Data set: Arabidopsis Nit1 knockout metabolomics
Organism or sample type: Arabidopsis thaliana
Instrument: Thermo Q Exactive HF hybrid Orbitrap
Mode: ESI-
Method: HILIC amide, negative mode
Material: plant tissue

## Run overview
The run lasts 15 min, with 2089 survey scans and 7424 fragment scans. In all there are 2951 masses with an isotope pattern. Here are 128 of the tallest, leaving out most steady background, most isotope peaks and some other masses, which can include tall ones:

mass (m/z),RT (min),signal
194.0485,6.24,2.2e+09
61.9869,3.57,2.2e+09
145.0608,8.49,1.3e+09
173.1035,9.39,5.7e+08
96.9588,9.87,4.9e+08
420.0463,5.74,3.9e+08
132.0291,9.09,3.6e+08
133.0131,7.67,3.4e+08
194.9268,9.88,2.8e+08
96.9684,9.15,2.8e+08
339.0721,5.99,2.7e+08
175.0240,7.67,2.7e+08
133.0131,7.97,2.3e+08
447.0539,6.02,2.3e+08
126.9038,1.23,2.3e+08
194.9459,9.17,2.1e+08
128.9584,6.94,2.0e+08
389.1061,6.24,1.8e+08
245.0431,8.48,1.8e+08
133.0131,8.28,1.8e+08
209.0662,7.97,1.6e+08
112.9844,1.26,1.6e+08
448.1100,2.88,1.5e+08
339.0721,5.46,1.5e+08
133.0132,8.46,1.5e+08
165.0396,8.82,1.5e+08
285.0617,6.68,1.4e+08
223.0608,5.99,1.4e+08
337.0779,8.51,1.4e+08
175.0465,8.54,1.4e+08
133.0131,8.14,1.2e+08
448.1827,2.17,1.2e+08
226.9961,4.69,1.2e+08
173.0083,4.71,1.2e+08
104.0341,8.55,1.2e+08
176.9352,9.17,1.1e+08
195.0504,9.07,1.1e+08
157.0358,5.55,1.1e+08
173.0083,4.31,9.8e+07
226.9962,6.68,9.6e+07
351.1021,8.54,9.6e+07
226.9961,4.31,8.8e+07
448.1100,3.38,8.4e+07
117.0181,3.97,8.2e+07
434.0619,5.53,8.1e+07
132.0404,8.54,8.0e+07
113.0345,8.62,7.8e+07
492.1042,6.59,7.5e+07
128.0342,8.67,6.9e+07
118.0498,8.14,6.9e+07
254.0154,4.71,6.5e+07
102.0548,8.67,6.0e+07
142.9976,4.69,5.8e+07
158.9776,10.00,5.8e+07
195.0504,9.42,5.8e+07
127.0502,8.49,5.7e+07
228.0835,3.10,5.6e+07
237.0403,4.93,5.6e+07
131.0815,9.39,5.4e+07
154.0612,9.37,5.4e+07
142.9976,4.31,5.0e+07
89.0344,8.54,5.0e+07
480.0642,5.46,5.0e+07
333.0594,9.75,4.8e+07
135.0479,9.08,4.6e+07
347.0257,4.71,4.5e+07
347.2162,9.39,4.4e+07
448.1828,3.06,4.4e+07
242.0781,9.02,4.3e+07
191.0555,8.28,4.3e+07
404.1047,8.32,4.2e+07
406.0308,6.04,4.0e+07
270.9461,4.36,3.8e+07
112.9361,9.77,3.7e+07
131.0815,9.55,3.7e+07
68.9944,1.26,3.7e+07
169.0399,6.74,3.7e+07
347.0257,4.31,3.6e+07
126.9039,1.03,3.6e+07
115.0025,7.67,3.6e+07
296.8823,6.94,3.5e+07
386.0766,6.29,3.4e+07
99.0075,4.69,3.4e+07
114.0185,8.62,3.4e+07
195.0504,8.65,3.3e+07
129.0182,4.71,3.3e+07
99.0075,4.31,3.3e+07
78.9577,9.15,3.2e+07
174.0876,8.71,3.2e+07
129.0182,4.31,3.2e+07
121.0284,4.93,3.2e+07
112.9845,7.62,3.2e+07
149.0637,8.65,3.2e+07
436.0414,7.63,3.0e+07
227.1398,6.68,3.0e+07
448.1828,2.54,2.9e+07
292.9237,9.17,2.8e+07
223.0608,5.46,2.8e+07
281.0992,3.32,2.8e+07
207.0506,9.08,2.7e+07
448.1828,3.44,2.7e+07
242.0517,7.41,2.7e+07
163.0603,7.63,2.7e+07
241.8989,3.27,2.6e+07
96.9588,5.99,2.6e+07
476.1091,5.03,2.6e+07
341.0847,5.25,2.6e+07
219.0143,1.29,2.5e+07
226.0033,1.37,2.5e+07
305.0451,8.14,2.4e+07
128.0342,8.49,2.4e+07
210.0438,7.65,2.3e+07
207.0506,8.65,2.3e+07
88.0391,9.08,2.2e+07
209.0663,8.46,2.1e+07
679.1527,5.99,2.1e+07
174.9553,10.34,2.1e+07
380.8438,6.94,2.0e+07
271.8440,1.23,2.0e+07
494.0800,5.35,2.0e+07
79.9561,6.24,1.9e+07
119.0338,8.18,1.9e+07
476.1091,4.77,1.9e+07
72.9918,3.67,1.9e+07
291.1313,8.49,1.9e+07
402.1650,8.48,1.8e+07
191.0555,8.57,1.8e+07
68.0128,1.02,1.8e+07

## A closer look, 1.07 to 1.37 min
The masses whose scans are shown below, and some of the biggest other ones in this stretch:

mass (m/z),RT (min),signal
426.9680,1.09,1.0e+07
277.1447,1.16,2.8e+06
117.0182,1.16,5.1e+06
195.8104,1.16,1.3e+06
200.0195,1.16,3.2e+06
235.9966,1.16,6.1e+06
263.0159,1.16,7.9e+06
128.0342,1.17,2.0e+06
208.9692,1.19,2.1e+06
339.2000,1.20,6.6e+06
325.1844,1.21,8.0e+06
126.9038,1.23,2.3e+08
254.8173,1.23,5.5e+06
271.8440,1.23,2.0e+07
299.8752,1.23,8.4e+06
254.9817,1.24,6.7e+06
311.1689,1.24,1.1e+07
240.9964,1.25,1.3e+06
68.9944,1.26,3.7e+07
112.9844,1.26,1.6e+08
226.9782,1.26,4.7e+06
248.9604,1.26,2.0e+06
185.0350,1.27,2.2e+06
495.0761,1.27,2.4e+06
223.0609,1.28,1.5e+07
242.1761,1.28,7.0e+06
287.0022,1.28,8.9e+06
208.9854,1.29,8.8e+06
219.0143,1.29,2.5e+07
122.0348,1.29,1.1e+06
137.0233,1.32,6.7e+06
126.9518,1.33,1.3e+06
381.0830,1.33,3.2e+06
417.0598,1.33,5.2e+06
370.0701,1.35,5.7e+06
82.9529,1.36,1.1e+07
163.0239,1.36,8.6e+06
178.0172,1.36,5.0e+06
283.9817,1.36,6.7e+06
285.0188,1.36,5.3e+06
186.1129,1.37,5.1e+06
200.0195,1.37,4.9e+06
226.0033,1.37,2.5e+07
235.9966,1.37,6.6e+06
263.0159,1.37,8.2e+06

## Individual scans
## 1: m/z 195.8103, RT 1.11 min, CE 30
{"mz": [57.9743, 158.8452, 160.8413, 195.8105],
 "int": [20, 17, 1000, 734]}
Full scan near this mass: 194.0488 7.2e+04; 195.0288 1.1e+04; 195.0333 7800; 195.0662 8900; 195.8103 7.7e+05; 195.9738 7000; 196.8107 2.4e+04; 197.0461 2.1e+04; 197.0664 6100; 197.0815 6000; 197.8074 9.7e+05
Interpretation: Reads as inorganic or metal-containing ion. This scan alone may not settle the call. (p = 0.78)

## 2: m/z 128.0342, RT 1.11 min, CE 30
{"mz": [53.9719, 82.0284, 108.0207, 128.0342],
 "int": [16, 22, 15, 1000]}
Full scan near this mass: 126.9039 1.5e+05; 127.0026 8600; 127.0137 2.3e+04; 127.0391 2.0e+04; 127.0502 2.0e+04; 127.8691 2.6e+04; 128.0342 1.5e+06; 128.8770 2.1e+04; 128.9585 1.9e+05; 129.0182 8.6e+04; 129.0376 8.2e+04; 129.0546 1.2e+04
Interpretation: The ion is C5H6NO3-. This scan alone may not settle the call.

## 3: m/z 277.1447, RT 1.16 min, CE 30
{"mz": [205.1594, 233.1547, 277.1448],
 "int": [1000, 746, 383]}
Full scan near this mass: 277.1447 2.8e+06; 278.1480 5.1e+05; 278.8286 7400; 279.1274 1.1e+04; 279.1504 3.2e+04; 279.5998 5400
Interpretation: Ion C16H21O4-, likely [M-H]- of C16H22O4; structure open. (p = 0.95).
Fragment ions: 205.1594 = C14H21O- loss of C2O3; 277.1448 = precursor
Ranked candidates for C16H22O4 [M-H]-: CC1=C(C(=O)C(=O)O)C(C)(C=O)CC2CC(C)(C)CC12 (0.06); 2-(3,5-ditert-butyl-4-hydroxyphenyl)-2-oxoacetic acid, CC(C)(C)c1cc(C(=O)C(=O)O)cc(C(C)(C)C)c1O (in silico) (0.04); none of these (0.90)

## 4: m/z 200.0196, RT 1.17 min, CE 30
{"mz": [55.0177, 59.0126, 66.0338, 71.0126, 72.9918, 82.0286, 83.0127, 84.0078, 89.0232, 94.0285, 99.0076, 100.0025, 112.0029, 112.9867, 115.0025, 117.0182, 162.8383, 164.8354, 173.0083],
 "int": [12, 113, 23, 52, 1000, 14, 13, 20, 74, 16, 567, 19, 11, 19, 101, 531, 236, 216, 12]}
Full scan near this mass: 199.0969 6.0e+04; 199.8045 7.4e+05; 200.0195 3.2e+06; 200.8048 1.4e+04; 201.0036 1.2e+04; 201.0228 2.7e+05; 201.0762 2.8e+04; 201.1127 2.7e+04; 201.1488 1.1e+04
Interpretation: Best formula C7H7NO6 as [M-H]-; not identified further.
Fragment ions: 59.0126 = C2H3O2- loss of C5H3NO4; 71.0126 = C3H3O2- loss of C4H3NO4; 72.9918 = C2HO3- loss of C5H5NO3; 99.0076 = C4H3O3- loss of C3H3NO3; 115.0025 = C4H3O4- loss of C3H3NO2; 117.0182 = C4H5O4- loss of C3HNO2

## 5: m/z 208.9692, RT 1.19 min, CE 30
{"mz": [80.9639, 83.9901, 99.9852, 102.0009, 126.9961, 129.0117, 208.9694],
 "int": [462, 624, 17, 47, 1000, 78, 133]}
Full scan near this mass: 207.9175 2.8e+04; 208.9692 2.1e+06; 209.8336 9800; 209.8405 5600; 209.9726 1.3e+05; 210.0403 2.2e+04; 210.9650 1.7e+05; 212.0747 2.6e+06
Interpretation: The ion is C4H5N2O4S2-. (p = 0.95).
Fragment ions: 80.9639 = HO3S- loss of C4H4N2OS; 83.9901 = C3H2NS- loss of CH3NO4S; 102.0009 = C3H4NOS- loss of CHNO3S; 126.9961 = C4H3N2OS- loss of H2O3S; 129.0117 = C4H5N2OS- loss of SO3; 208.9694 = precursor

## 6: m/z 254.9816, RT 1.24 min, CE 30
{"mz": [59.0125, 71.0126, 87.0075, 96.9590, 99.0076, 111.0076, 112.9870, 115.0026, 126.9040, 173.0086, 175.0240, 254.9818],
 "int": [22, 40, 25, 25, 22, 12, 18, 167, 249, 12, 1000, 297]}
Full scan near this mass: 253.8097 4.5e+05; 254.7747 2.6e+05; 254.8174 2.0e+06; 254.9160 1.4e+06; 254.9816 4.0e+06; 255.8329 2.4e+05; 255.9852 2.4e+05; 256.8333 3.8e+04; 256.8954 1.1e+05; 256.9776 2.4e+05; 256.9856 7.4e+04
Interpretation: Ion C6H7O9S-, likely [M-H]- of C6H8O9S; structure open. (p = 0.99).
Fragment ions: 115.0026 = C4H3O4- loss of C2H4O5S; 175.0240 = C6H7O6- loss of SO3; 254.9818 = precursor
Ranked candidates for C6H8O9S [M-H]-: ascorbic acid 2-sulfate, O=C1OC(C(O)CO)C(O)=C1OS(=O)(=O)O (0.25); Ascorbic acid 3-sulfate, O=C1OC(C(O)CO)C(OS(=O)(=O)O)=C1O (0.12); none of these (0.63)

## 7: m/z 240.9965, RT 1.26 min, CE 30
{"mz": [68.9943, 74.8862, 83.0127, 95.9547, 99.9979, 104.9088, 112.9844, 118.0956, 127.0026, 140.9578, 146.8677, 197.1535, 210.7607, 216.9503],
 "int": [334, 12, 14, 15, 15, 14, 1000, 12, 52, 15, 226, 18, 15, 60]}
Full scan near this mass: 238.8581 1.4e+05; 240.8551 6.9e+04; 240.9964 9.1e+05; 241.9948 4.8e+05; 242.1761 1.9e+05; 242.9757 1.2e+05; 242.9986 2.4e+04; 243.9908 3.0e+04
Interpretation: The ion is C7H6NaO8-. This ion alone may not settle the call. (p = 0.97).
Fragment ions: 68.9943 = CH2NaO2- loss of C6H4O6; 112.9844 = C2H2NaO4- loss of C5H4O4; 127.0026 = C5H3O4- loss of C2H3NaO4

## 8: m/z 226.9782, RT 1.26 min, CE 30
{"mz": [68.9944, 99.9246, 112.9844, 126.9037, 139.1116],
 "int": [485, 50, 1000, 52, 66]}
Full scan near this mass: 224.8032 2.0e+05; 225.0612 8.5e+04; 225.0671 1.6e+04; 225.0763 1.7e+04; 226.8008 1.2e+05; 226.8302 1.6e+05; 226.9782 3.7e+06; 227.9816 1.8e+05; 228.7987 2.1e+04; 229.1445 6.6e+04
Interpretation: The ion is C4HF6O4-. (p = 0.96).
Fragment ions: 68.9944 = CF3- loss of C3HF3O4; 112.9844 = C2F3O2- loss of C2HF3O2

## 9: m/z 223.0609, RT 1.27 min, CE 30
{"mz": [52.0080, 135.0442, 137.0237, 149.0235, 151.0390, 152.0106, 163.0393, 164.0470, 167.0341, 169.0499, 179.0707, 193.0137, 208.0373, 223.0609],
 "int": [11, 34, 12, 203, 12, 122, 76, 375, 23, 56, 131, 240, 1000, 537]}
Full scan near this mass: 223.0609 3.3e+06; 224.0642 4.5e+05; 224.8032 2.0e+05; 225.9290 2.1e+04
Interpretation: Putatively Sinapic acid (C11H12O5, [M-H]-): COc1cc(C=CC(=O)O)cc(OC)c1O. Belongs to Phenylpropanoids and polyketides > Cinnamic acids and derivatives.
Fragment ions: 135.0442 = C8H7O2- loss of C3H4O3; 137.0237 = C7H5O3- loss of C4H6O2; 149.0235 = C8H5O3- loss of C3H6O2; 151.0390 = C8H7O3- (piece *c1cc(OC)c(O)c(OC)c1); 152.0106 = C7H4O4-•; 163.0393 = C9H7O3- coumarate; 164.0470 = C9H8O3-•; 167.0341 = C8H7O4- loss of C3H4O; 169.0499 = C8H9O4- loss of C3H2O; 179.0707 = C10H11O3- loss of CO2; 193.0137 = C9H5O5- loss of C2H6; 208.0373 = C10H8O5-•; 223.0609 = precursor

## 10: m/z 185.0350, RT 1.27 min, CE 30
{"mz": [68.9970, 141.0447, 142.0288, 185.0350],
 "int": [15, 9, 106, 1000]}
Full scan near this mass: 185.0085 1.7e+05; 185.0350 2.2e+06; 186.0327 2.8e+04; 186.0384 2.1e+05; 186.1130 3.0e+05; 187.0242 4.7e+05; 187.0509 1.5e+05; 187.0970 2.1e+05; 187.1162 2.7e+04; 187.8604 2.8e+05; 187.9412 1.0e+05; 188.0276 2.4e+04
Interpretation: Ion C10H5N2O2-, likely [M-H]- of C10H6N2O2; structure open. (p = 0.98).
Fragment ions: 68.9970 = C3HO2- loss of C7H4N2; 141.0447 = C9H5N2- loss of CO2; 185.0350 = precursor

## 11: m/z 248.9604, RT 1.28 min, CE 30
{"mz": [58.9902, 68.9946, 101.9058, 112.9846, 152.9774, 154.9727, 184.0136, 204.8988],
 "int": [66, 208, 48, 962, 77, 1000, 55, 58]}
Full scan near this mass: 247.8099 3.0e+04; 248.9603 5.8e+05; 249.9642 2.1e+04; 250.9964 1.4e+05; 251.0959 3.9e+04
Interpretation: The ion is C4F6NaO4-. This ion alone may not settle the call. (p = 0.94).
Fragment ions: 68.9946 = CF3- loss of C3F3NaO4; 112.9846 = C2F3O2- loss of C2F3NaO2; 154.9727 = C2F4NaO2- loss of C2F2O2

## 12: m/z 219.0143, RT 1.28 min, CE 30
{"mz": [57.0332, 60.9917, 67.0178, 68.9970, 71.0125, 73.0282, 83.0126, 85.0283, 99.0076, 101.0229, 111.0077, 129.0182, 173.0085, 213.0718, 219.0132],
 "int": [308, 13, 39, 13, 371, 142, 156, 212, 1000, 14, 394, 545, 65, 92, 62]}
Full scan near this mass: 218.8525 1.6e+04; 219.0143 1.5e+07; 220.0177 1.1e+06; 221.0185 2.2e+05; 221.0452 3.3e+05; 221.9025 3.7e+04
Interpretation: The ion is C7H7O8-. (p = 0.99).
Fragment ions: 57.0332 = C3H5O- loss of C4H2O7; 71.0125 = C3H3O2- loss of C4H4O6; 73.0282 = C3H5O2- loss of C4H2O6; 83.0126 = C4H3O2- loss of C3H4O6; 85.0283 = C4H5O2- loss of C3H2O6; 99.0076 = C4H3O3- loss of C3H4O5; 111.0077 = C5H3O3- loss of C2H4O5; 129.0182 = C5H5O4- loss of C2H2O4; 173.0085 = C6H5O6- loss of CH2O2; 219.0132 = precursor

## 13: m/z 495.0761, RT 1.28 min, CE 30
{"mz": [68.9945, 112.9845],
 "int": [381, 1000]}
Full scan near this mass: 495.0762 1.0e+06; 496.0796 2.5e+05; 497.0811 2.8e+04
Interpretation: Ion C19H18F3O12-, likely [M+CF3COO]- of C17H18O10; structure open. This ion alone may not settle the call. (p = 0.92).
Fragment ions: 68.9945 = CF3-; 112.9845 = C2F3O2-

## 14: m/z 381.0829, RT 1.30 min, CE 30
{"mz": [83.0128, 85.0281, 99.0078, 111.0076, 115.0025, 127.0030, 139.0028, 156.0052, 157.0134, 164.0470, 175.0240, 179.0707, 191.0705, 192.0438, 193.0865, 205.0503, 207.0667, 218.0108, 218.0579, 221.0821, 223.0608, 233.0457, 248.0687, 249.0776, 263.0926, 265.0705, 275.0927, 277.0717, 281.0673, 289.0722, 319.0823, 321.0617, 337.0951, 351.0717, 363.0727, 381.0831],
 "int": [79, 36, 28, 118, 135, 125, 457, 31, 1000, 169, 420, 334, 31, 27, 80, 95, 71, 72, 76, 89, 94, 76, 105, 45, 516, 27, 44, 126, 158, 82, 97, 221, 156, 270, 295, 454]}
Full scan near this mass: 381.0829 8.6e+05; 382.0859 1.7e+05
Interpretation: The ion is C17H17O10-. (p = 0.99).
Fragment ions: 83.0128 = C4H3O2-; 111.0076 = C5H3O3-; 115.0025 = C4H3O4-; 127.0030 = C5H3O4-; 157.0134 = C6H5O5-; 164.0470 = C9H8O3-•; 175.0240 = C6H7O6-; 179.0707 = C10H11O3-; 193.0865 = C11H13O3- loss of C6H4O7; 223.0608 = C11H11O5- loss of C6H6O5; 381.0831 = precursor

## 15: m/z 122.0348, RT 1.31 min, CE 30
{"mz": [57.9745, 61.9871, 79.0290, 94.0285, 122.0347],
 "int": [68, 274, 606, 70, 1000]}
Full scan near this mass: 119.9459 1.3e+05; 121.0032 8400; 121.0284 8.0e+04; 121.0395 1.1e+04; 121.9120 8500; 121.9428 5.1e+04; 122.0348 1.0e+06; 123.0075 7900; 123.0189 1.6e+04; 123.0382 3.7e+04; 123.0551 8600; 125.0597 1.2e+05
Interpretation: The ion is C5H4N3O-. (p = 0.92).
Fragment ions: 79.0290 = C4H3N2- loss of HNCO; 122.0347 = precursor

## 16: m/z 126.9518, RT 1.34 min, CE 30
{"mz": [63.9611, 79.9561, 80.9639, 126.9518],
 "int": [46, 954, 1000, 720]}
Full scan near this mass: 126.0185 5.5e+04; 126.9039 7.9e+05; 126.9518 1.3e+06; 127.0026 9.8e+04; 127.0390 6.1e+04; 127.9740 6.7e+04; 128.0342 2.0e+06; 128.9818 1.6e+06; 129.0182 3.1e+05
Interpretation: The ion is CH3O3S2-. (p = 0.99).
Fragment ions: 80.9639 = HO3S- loss of CH2S; 126.9518 = precursor

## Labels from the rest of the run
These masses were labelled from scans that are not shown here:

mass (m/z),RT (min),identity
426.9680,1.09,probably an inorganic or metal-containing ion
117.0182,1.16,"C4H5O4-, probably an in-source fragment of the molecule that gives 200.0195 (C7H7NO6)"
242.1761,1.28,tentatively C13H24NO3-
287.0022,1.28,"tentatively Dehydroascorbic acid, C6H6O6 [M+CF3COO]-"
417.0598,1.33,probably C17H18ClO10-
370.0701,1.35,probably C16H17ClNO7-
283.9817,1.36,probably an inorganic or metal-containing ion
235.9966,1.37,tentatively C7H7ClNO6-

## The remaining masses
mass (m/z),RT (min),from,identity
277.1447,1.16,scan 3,probably C16H22O4 [M-H]-
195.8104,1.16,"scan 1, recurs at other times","probably an inorganic or metal-containing ion (perhaps background, or a peak's tail)"
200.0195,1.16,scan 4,probably C7H7NO6 [M-H]-
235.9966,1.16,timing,probably [M+Cl]- of the molecule that gives 200.0195 (C7H7NO6)
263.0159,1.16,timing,probably [M+NO3]- of the molecule that gives 200.0195 (C7H7NO6)
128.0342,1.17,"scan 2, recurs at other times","probably C5H6NO3- (perhaps background, or a peak's tail)"
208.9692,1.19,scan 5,C4H5N2O4S2-
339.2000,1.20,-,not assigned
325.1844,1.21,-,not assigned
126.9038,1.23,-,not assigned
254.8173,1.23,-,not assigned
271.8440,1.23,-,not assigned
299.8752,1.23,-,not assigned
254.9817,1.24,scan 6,probably C6H8O9S [M-H]-
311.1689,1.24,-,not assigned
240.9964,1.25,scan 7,probably C7H6NaO8-
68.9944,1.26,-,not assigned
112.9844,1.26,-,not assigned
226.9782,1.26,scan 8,C4HF6O4-
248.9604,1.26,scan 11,probably C4F6NaO4-
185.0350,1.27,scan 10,probably C10H6N2O2 [M-H]-
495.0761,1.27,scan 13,probably C17H18O10 [M+CF3COO]-
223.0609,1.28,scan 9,"putatively Sinapic acid, C11H12O5 [M-H]-"
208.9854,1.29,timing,probably [M+Cl]- of the molecule that gives 287.0022 (tentatively Dehydroascorbic acid)
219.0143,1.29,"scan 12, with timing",probably [M+HCOO]- of the molecule that gives 287.0022 (tentatively Dehydroascorbic acid)
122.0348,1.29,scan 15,C5H4N3O-
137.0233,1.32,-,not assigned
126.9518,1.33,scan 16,CH3O3S2-
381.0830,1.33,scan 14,C17H17O10-
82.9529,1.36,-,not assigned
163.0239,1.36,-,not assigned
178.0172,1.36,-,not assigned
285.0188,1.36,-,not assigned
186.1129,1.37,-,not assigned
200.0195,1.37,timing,probably [M-H]- of the molecule that gives 235.9966 (tentatively C7H7NO6)
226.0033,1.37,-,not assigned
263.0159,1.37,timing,probably [M+NO3]- of the molecule that gives 235.9966 (tentatively C7H7NO6)

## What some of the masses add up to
- At 1.16 min, 4 masses probably come from one molecule, C7H7NO6: 200.0195 [M-H]-, 235.9966 [M+Cl]-, 263.0159 [M+NO3]- and 117.0182 fragment.
- At 1.28 min, 3 masses probably come from one molecule, tentatively Dehydroascorbic acid (C6H6O6): 287.0022 [M+CF3COO]-, 219.0143 [M+HCOO]- and 208.9854 [M+Cl]-.
- At 1.37 min, 3 masses probably come from one molecule, C7H7NO6: 235.9966 [M+Cl]-, 200.0195 [M-H]- and 263.0159 [M+NO3]-.